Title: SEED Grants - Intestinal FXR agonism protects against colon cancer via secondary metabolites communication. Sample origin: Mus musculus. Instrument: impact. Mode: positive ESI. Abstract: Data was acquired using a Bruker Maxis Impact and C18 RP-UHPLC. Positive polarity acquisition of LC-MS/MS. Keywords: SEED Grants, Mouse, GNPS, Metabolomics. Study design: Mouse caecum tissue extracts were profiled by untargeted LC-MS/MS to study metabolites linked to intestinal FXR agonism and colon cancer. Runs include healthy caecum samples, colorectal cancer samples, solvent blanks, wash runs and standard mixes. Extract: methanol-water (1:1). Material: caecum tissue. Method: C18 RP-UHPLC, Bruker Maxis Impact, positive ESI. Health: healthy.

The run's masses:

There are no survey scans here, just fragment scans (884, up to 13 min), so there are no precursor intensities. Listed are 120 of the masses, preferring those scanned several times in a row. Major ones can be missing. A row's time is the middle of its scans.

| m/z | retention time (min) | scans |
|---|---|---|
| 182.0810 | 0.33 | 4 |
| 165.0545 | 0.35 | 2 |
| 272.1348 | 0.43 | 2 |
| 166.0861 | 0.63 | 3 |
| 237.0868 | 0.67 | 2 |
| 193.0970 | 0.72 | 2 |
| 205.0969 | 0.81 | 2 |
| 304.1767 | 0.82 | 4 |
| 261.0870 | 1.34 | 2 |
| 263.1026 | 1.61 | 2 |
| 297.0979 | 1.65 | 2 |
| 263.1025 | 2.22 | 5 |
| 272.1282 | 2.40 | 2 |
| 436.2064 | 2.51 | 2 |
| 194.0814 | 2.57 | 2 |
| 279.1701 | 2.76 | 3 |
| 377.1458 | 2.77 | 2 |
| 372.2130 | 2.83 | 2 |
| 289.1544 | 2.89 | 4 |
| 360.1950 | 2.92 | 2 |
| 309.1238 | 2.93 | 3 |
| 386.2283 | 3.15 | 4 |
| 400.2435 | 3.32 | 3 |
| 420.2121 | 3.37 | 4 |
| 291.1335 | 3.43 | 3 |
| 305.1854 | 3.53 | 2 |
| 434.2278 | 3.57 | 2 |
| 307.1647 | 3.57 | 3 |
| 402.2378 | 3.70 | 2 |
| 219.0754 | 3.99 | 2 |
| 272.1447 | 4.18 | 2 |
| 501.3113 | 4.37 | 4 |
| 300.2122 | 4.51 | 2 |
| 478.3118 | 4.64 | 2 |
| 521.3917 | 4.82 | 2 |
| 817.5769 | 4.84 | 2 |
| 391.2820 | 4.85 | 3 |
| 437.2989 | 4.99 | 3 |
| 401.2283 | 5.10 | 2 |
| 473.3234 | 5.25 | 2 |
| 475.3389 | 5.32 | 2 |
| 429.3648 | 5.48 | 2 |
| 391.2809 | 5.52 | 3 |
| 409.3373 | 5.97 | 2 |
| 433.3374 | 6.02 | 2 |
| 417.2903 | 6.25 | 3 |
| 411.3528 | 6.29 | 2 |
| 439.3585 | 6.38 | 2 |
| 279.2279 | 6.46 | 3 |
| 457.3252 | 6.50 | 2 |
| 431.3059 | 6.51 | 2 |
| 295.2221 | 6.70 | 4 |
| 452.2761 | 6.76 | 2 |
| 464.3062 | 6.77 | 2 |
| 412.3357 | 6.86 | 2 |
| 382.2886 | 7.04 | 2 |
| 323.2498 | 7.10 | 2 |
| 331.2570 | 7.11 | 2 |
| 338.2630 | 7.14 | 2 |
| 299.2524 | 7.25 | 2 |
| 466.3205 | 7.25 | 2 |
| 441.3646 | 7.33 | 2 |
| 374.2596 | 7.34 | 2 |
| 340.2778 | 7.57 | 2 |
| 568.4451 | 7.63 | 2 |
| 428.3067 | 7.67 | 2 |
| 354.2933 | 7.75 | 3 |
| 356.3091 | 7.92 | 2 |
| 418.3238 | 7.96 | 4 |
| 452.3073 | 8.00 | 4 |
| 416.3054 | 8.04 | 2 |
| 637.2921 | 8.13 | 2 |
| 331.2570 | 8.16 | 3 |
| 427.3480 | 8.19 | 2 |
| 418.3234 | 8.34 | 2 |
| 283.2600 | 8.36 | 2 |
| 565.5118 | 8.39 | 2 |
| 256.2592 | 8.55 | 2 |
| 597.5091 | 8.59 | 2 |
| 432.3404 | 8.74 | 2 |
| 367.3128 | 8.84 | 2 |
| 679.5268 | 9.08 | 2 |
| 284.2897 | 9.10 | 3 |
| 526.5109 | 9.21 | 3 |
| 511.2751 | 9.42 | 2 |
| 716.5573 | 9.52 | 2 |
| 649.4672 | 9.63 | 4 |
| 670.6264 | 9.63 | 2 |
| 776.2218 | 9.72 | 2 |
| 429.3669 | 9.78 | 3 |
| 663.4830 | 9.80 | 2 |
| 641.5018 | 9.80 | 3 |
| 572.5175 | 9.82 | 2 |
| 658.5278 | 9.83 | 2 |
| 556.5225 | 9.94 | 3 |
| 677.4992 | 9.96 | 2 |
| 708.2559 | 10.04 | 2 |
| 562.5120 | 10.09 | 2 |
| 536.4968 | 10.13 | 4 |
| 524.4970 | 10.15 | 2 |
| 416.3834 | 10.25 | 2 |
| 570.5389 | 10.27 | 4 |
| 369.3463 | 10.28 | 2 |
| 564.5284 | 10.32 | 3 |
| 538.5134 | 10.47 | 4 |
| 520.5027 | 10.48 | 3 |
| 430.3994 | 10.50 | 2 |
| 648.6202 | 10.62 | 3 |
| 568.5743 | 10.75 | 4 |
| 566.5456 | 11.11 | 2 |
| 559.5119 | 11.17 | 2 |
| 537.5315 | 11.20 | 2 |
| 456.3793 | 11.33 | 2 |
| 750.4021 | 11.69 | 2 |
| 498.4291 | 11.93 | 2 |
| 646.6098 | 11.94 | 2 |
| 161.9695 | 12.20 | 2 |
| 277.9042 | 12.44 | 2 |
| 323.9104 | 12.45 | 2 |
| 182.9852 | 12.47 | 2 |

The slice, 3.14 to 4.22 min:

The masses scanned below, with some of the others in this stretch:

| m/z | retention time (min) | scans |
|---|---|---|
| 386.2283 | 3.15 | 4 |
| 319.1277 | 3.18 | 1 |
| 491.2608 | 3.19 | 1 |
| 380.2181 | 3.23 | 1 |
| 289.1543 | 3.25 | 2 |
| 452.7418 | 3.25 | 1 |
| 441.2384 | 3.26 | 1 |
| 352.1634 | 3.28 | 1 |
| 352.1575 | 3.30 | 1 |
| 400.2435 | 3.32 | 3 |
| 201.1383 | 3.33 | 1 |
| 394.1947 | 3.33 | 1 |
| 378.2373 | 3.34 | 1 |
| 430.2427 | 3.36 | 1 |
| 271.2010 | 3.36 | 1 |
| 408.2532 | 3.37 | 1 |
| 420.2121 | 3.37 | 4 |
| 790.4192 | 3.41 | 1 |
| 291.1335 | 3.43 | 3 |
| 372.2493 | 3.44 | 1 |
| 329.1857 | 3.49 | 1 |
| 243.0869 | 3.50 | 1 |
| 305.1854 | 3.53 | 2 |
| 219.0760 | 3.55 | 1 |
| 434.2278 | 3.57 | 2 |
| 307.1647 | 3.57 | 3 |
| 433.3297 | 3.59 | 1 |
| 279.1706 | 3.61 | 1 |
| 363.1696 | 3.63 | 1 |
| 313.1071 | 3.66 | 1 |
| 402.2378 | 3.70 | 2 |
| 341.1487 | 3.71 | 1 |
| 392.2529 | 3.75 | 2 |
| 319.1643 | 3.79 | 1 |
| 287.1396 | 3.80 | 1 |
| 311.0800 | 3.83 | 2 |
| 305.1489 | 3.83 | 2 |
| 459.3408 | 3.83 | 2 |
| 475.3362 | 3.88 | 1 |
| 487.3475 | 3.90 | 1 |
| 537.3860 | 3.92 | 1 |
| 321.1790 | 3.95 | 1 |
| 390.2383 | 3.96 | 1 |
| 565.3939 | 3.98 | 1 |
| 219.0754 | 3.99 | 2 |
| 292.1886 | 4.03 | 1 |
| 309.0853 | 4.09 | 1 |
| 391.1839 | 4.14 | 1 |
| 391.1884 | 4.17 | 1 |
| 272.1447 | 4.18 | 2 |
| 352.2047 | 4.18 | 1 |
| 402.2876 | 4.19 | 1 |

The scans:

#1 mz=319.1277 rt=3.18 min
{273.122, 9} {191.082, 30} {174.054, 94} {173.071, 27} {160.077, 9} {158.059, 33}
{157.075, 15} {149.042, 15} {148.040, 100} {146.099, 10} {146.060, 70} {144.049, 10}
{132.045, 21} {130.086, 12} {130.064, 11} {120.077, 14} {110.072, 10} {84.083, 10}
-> Best ion formula, uncertain: C16H19N2O5+. (p = 0.52).
Peak formulas, by exact mass: 130.064 C9H8N+ | 130.086 C6H12NO2+ | 132.045 C8H6NO+ | 146.060 C9H8NO+ | 148.040 C8H6NO2+ | 157.075 C10H9N2+ | 158.059 C10H8NO+ | 173.071 C10H9N2O+ | 174.054 C10H8NO2+ | 191.082 C10H11N2O2+ | 273.122 C15H17N2O3+ loss of CH2O2

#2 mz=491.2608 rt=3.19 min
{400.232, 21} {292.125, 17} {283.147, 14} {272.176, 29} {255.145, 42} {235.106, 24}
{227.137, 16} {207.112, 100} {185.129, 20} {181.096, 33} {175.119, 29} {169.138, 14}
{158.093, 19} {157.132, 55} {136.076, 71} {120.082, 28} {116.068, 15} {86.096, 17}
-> Low-mass fragments fit 136.076 C8H10NO+, 86.096 C5H12N+.

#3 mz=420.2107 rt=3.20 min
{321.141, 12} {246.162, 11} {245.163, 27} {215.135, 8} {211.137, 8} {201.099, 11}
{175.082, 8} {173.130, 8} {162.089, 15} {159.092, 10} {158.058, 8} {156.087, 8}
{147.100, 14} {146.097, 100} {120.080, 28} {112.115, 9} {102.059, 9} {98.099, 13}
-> Low-mass fragments fit 159.092 C10H11N2+, 146.097 C10H12N+, 120.080 C8H10N+.

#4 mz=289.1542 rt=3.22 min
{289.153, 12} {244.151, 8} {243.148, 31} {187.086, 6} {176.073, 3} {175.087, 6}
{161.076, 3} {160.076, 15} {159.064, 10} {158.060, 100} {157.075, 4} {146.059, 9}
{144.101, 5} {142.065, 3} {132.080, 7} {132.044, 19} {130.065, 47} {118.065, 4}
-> Ion C16H21N2O3+, likely [M+H]+ of C16H20N2O3; structure open. (p = 0.99).
Possible structures for C16H20N2O3 [M+H]+ (probability): CC(C)CC1NC(C(=O)O)CC12C(=O)Nc1ccccc12 (in silico): 18% | something else: 82%
Peak formulas, by exact mass: 130.065 C9H8N+ | 132.044 C8H6NO+ | 132.080 C9H10N+ | 144.101 C7H14NO2+ | 146.059 C9H8NO+ | 158.060 C10H8NO+ | 160.076 C10H10NO+ | 175.087 C10H11N2O+ | 187.086 C11H11N2O+ | 243.148 C15H19N2O+ loss of CH2O2 | 289.153 C16H21N2O3+ precursor

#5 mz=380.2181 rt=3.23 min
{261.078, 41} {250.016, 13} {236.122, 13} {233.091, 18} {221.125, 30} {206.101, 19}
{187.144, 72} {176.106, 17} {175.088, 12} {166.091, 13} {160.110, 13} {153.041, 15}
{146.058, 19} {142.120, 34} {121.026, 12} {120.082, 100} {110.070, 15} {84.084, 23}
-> Best ion formula, uncertain: C19H30N3O5+.

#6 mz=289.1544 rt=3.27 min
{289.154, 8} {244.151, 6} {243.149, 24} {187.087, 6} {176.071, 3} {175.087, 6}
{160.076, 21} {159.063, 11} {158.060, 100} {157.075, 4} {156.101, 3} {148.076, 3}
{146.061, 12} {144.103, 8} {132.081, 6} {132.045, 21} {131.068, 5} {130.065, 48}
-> Ion C16H21N2O3+, likely [M+H]+ of C16H20N2O3; structure open. (p = 0.99).
Possible structures for C16H20N2O3 [M+H]+ (probability): CC(C)CC1NC(C(=O)O)CC12C(=O)Nc1ccccc12 (in silico): 18% | something else: 82%
Peak formulas, by exact mass: 130.065 C9H8N+ | 132.045 C8H6NO+ | 132.081 C9H10N+ | 146.061 C9H8NO+ | 157.075 C10H9N2+ | 158.060 C10H8NO+ | 160.076 C10H10NO+ | 175.087 C10H11N2O+ | 187.087 C11H11N2O+ | 243.149 C15H19N2O+ loss of CH2O2 | 289.154 C16H21N2O3+ precursor

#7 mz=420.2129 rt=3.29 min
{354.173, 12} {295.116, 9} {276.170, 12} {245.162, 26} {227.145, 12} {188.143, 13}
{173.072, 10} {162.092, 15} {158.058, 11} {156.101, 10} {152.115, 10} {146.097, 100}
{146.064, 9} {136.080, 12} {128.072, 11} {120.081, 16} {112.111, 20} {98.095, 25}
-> Low-mass fragments fit 146.097 C10H12N+, 120.081 C8H10N+.

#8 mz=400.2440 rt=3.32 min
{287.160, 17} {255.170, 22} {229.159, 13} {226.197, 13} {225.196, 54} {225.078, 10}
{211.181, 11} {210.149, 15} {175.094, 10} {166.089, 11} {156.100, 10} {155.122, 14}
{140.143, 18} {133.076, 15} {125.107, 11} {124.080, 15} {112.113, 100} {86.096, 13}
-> Low-mass fragments fit 140.143 C9H18N+, 133.076 C8H9N2+, 125.107 C7H13N2+, 112.113 C7H14N+, 86.096 C5H12N+. Formula candidates: C19H34N3O6+ 0.28.

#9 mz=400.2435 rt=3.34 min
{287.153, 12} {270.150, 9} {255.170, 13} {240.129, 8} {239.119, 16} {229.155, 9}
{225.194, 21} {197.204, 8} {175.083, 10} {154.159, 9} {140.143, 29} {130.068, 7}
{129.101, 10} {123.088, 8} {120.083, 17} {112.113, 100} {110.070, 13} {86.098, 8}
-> Low-mass fragments fit 154.159 C10H20N+, 140.143 C9H18N+, 110.070 C5H8N3+.

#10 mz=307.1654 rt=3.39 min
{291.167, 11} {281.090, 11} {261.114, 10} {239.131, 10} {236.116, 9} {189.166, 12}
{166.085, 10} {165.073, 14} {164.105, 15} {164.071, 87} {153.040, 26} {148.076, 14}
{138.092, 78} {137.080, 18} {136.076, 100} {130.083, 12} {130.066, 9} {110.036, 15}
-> Best ion formula, uncertain: C16H23N2O4+. This ion alone may not settle the call. (p = 0.75).
Peak formulas, by exact mass: 110.036 C6H6O2+• | 130.066 C9H8N+ | 136.076 C8H10NO+ | 138.092 C8H12NO+ | 148.076 C9H10NO+ | 164.071 C9H10NO2+ | 166.085 C9H12NO2+

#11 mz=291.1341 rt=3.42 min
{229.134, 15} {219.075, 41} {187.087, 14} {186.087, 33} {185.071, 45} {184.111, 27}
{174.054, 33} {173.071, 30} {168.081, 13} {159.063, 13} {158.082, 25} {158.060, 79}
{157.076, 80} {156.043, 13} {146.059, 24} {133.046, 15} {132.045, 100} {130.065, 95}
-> Ion C15H19N2O4+, likely [M+H]+ of C15H18N2O4; structure open. (p = 0.93).
Peak formulas, by exact mass: 130.065 C9H8N+ | 132.045 C8H6NO+ | 146.059 C9H8NO+ | 156.043 C10H6NO+ | 157.076 C10H9N2+ | 158.060 C10H8NO+ | 168.081 C12H10N+ | 173.071 C10H9N2O+ | 174.054 C10H8NO2+ | 184.111 C13H14N+ | 185.071 C11H9N2O+ | 187.087 C11H11N2O+ | 229.134 C14H17N2O+ loss of CH2O3

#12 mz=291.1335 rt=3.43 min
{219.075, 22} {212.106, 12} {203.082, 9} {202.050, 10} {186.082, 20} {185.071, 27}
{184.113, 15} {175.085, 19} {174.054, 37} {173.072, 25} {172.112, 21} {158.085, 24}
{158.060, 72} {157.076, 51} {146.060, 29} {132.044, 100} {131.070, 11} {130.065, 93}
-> Ion C15H19N2O4+, likely [M+H]+ of C15H18N2O4; structure open. (p = 0.94).
Peak formulas, by exact mass: 130.065 C9H8N+ | 132.044 C8H6NO+ | 146.060 C9H8NO+ | 157.076 C10H9N2+ | 158.060 C10H8NO+ | 172.112 C12H14N+ | 173.072 C10H9N2O+ | 174.054 C10H8NO2+ | 175.085 C10H11N2O+ | 185.071 C11H9N2O+ | 202.050 C11H8NO3+ loss of C4H11NO | 203.082 C11H11N2O2+ loss of C4H8O2 | 212.106 C14H14NO+ loss of CH5NO3

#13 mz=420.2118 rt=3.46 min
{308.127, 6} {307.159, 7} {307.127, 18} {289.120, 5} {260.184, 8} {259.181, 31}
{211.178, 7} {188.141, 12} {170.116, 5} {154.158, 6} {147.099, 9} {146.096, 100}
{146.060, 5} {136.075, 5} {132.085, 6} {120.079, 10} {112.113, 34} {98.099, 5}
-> Best ion formula, uncertain: C21H30N3O6+. (p = 0.52).
Peak formulas, by exact mass: 136.075 C8H10NO+ | 146.060 C9H8NO+ | 146.096 C10H12N+ | 154.158 C10H20N+ | 259.181 C16H23N2O+ | 307.127 C15H19N2O5+ | 308.127 C19H18NO3+

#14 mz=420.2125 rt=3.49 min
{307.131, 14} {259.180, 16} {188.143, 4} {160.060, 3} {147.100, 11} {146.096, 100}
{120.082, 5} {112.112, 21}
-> Best ion formula, uncertain: C21H30N3O6+. (p = 0.52).
Peak formulas, by exact mass: 112.112 C7H14N+ | 146.096 C10H12N+ | 259.180 C16H23N2O+ | 307.131 C18H17N3O2+•

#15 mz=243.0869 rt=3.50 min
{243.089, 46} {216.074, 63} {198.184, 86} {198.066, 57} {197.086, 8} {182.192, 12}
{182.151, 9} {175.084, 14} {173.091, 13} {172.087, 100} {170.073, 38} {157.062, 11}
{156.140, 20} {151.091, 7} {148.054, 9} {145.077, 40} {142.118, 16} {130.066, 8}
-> [M+H]+ of C12H10N4O2; best candidate, uncertain: lumichrome, Cc1cc2nc3[nH]c(=O)[nH]c(=O)c3nc2cc1C.

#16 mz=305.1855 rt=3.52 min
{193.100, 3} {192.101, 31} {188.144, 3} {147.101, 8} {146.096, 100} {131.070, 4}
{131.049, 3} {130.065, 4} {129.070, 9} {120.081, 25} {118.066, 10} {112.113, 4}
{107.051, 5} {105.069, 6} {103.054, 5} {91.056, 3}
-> Ion C17H25N2O3+, likely [M+H]+ of C17H24N2O3; structure open. (p = 0.91).
Possible structures for C17H24N2O3 [M+H]+ (probability): CC(NC(Cc1ccccc1)C(=O)O)C(=O)NC1CCCC1 (in silico): 18% | something else: 82%
Peak formulas, by exact mass: 103.054 C8H7+ | 105.069 C8H9+ | 118.066 C8H8N+ | 120.081 C8H10N+ | 129.070 C10H9+ | 131.070 C6H11O3+ | 146.096 C10H12N+ | 192.101 C11H14NO2+

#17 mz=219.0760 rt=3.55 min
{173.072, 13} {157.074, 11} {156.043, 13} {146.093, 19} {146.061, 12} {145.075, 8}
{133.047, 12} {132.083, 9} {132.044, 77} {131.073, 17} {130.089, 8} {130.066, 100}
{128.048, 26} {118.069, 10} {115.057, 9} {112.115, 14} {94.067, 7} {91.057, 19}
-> Best ion formula, uncertain: C11H11N2O3+. Possibly formed in the source.

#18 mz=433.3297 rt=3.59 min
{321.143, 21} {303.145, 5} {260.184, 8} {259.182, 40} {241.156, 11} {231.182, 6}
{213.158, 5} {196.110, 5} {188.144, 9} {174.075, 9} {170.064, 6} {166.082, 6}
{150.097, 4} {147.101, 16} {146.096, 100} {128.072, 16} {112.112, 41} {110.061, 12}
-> Best ion formula, uncertain: C27H45O4+. The call may need more than this one scan. Some main peaks are unassigned, so the spectrum may be mixed.

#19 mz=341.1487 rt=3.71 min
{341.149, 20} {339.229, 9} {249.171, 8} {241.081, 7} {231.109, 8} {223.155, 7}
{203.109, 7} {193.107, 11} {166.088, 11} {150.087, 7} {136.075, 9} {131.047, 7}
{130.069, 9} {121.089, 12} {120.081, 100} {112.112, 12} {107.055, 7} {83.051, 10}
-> Ion C19H21N2O4+, likely [M+H]+ of C19H20N2O4; structure open. (p = 0.79).
Possible structures for C19H20N2O4 [M+H]+ (probability): O=C(Cc1ccccc1)NCC(=O)NC(Cc1ccccc1)C(=O)O: 15% | something else: 85%
Peak formulas, by exact mass: 112.112 C7H14N+ | 120.081 C8H10N+ | 121.089 C8H11N+• | 136.075 C8H10NO+ | 341.149 C19H21N2O4+ precursor

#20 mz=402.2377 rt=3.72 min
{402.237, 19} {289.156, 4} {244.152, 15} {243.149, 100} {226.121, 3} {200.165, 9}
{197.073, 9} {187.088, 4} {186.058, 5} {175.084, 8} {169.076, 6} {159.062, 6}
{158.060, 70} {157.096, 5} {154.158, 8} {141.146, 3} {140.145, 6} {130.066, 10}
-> Best ion formula, uncertain: C22H32N3O4+. (p = 0.52).
Peak formulas, by exact mass: 154.158 C10H20N+ | 158.060 C10H8NO+ | 169.076 C11H9N2+ | 200.165 C11H22NO2+ | 243.149 C15H19N2O+ | 402.237 C22H32N3O4+ precursor

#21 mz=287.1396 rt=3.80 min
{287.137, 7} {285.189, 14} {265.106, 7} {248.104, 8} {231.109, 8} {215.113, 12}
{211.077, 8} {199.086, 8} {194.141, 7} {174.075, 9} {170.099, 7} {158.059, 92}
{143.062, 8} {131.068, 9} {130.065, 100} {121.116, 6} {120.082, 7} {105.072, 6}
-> Ion C16H19N2O3+, likely [M+H]+ of C16H18N2O3; structure open. (p = 0.79).
Peak formulas, by exact mass: 130.065 C9H8N+ | 158.059 C10H8NO+ | 199.086 C12H11N2O+ loss of C4H8O2 | 287.137 C16H19N2O3+ precursor

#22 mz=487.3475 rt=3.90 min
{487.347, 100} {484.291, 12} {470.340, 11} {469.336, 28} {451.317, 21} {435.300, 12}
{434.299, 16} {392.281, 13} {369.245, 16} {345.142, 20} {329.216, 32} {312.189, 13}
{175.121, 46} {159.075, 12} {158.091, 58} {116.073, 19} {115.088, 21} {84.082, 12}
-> Neutral losses: H2O to 469.336. Low-mass fragments fit 159.075 C6H11N2O3+. Formula candidates: C24H47N4O6+ 0.17.

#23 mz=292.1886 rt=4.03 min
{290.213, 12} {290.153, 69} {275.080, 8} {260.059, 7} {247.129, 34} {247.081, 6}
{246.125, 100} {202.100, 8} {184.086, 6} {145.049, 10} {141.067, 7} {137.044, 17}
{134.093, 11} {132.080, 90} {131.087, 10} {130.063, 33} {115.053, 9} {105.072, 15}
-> Low-mass fragments fit 132.080 C9H10N+.

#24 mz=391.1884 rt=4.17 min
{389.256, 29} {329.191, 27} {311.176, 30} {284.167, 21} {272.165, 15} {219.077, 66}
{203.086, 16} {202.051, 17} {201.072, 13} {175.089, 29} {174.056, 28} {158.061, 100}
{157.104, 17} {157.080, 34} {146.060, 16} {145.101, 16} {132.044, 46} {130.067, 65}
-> Low-mass fragments fit 145.101 C11H13+.

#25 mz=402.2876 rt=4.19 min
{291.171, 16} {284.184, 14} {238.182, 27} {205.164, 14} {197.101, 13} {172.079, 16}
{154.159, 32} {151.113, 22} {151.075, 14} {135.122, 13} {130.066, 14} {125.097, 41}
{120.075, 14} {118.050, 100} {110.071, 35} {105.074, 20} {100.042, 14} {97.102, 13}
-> Low-mass fragments fit 154.159 C10H20N+, 118.050 C4H8NO3+, 110.071 C5H8N3+, 97.102 C7H13+.

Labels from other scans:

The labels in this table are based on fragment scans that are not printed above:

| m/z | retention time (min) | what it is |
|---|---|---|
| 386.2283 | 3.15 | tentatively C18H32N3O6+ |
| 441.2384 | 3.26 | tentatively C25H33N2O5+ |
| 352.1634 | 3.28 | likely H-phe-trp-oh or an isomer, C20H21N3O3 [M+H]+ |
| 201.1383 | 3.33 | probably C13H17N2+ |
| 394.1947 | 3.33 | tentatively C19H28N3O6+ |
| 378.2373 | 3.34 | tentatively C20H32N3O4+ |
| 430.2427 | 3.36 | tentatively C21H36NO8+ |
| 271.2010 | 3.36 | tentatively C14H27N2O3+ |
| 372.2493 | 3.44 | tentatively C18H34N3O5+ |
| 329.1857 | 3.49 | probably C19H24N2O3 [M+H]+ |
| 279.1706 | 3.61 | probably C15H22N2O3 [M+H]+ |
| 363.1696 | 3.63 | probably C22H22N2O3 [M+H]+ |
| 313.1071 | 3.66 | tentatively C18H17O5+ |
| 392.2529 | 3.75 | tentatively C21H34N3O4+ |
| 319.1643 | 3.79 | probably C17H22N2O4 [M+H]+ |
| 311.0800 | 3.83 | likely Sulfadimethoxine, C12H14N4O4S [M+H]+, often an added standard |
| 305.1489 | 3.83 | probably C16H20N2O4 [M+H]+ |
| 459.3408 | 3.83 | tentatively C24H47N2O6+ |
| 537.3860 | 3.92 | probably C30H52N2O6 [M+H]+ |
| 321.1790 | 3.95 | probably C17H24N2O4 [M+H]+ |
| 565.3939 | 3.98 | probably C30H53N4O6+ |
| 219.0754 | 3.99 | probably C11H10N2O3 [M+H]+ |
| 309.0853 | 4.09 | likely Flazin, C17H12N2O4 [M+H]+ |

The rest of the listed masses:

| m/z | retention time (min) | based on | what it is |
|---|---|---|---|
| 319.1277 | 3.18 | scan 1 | tentatively C16H19N2O5+ |
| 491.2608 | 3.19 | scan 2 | unlabelled |
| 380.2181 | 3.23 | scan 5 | tentatively C19H30N3O5+ |
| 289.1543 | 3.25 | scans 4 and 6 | probably C16H20N2O3 [M+H]+ |
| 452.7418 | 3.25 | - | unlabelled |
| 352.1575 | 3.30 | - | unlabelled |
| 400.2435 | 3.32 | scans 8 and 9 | unlabelled |
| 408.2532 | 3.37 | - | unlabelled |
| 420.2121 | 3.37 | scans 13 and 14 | tentatively C21H30N3O6+ |
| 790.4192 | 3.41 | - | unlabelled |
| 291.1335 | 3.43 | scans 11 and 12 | probably C15H18N2O4 [M+H]+ |
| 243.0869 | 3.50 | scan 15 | tentatively lumichrome, C12H10N4O2 [M+H]+ |
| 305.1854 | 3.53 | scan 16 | probably C17H24N2O3 [M+H]+ |
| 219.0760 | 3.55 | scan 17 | tentatively C11H11N2O3+ |
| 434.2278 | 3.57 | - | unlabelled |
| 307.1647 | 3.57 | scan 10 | tentatively C16H23N2O4+ |
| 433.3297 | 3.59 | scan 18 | tentatively C27H45O4+ (the spectrum may be mixed) |
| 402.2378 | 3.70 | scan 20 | tentatively C22H32N3O4+ |
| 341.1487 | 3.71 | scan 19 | probably C19H20N2O4 [M+H]+ |
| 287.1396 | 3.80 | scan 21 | probably C16H18N2O3 [M+H]+ |
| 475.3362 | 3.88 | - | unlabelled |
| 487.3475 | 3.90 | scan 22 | unlabelled |
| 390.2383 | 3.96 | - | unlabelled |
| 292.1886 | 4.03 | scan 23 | unlabelled |
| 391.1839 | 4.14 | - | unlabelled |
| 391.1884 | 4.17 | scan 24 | unlabelled |
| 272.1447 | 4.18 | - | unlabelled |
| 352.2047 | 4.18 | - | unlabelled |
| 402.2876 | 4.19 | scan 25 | unlabelled |